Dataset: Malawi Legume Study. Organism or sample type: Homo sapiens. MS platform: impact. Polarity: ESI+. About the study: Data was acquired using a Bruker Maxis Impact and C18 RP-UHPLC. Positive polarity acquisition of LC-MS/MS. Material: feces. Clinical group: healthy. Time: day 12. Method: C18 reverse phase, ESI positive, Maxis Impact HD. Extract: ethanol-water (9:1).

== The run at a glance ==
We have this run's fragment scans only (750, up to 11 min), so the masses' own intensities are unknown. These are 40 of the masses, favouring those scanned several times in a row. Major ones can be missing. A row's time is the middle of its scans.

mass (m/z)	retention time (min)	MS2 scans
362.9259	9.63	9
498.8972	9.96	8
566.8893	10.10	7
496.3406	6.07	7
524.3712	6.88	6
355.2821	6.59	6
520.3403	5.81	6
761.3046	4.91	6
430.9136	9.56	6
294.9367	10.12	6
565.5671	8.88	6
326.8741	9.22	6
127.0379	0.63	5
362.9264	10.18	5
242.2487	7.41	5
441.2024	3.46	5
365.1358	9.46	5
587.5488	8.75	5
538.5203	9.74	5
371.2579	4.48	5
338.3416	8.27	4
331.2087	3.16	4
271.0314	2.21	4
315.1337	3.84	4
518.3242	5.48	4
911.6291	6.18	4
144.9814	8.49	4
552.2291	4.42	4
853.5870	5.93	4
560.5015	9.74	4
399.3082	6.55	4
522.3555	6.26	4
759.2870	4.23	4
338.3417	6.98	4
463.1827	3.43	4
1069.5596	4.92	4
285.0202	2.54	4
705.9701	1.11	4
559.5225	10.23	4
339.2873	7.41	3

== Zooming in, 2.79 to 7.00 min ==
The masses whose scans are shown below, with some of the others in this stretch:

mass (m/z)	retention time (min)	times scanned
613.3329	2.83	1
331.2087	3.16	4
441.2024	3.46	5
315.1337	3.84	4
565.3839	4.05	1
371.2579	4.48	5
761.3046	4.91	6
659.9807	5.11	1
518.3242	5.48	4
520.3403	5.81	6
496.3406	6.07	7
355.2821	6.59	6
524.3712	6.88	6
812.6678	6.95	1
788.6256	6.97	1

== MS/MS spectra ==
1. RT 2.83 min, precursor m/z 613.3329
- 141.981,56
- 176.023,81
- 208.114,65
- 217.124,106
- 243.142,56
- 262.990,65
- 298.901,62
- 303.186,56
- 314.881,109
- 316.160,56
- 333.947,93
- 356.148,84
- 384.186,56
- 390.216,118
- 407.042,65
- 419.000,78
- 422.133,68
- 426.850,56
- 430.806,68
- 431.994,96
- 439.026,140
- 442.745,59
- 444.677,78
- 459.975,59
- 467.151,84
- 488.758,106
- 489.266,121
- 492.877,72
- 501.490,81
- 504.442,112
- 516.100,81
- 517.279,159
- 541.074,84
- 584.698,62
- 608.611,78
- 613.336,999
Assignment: Ion formula probably C33H50NaO9+. Another ion of the same compound would help confirm this.

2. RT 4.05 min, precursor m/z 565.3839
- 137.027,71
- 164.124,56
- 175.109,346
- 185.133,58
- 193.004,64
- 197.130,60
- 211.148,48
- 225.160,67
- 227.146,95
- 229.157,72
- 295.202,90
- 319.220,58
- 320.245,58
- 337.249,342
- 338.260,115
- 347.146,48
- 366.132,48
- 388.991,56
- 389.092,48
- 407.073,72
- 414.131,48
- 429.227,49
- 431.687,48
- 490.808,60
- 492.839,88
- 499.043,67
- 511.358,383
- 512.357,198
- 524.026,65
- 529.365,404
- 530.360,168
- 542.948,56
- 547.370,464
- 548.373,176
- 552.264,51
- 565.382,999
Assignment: C31H53N2O7+; most likely C31H52N2O7 as [M+H]+. No structure assigned. Confidence 0.71. Likely class: Steroids and steroid derivatives.
Fragment ions:
- 175.109 C7H15N2O3+
- 185.133 C14H17+
- 197.130 C10H17N2O2+
- 211.148 C16H19+
- 225.160 C12H21N2O2+
- 229.157 C11H21N2O3+
- 295.202 C16H27N2O3+
- 320.245 C16H34NO5+
- 337.249 C19H33N2O3+
- 512.357 C28H50NO7+ loss of C3H3N
- 529.365 C31H49N2O5+ loss of 2 H2O
- 547.370 C31H51N2O6+ loss of H2O
- 565.382 C31H53N2O7+ precursor
Candidates for C31H52N2O7 [M+H]+, with the chance of each:
- CC(=O)NC(CCCNC(=O)CCC(C)C1CCC2C3C(O)CC4CC(O)CCC4(C)C3CC(O)C12C)C(=O)O: 0.32
- CC(=O)NC(CCCNC(=O)CCC(C)C1CCC2C3C(O)C(O)C4CC(O)CCC4(C)C3CCC12C)C(=O)O: 0.31
- none of these: 0.37

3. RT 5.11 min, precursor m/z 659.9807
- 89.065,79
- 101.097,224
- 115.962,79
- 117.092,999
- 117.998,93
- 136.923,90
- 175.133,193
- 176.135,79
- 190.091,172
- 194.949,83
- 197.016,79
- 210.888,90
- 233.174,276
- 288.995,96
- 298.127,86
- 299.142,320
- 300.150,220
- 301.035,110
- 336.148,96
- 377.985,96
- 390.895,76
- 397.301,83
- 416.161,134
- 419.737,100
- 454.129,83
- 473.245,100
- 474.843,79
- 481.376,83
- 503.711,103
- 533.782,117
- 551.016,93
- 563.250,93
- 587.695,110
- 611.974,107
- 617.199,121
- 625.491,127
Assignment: Neutral losses: CH4S to 611.974. By mass alone: 117.092 C6H13O2+, 101.097 C6H13O+.

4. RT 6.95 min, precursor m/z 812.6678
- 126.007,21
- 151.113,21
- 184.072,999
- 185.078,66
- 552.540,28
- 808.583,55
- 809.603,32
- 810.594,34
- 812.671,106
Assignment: Ion formula probably C47H92N2O6P+. What was isolated is the M+1 isotope of that ion. Confidence 0.65.

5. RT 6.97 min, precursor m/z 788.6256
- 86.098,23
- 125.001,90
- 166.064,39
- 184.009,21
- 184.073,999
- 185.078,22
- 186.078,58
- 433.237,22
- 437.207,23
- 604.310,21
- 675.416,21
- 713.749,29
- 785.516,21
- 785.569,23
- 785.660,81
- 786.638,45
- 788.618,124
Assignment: Likely the lipid PC 36:1 (C44H86NO8P, [M+H]+). Confidence 0.80.
Fragment ions:
- 125.001 C2H6O4P+
- 184.073 C5H15NO4P+
- 788.618 C44H87NO8P+ precursor

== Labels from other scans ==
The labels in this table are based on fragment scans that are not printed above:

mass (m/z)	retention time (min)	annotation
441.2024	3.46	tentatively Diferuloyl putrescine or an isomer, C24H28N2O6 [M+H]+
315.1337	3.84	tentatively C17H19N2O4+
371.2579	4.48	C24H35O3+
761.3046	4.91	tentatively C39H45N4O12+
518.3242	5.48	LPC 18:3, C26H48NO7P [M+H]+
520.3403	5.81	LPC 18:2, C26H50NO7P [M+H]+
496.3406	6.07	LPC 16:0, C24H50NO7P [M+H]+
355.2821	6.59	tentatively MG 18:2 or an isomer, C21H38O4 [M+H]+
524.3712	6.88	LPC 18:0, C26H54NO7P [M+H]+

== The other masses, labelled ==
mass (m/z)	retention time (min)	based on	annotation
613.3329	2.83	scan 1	tentatively C33H50NaO9+
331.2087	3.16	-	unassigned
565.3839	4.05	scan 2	probably C31H52N2O7 [M+H]+
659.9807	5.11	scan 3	unassigned
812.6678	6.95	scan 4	perhaps an isotope peak of C47H92N2O6P+
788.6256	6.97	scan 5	likely PC 36:1, C44H86NO8P [M+H]+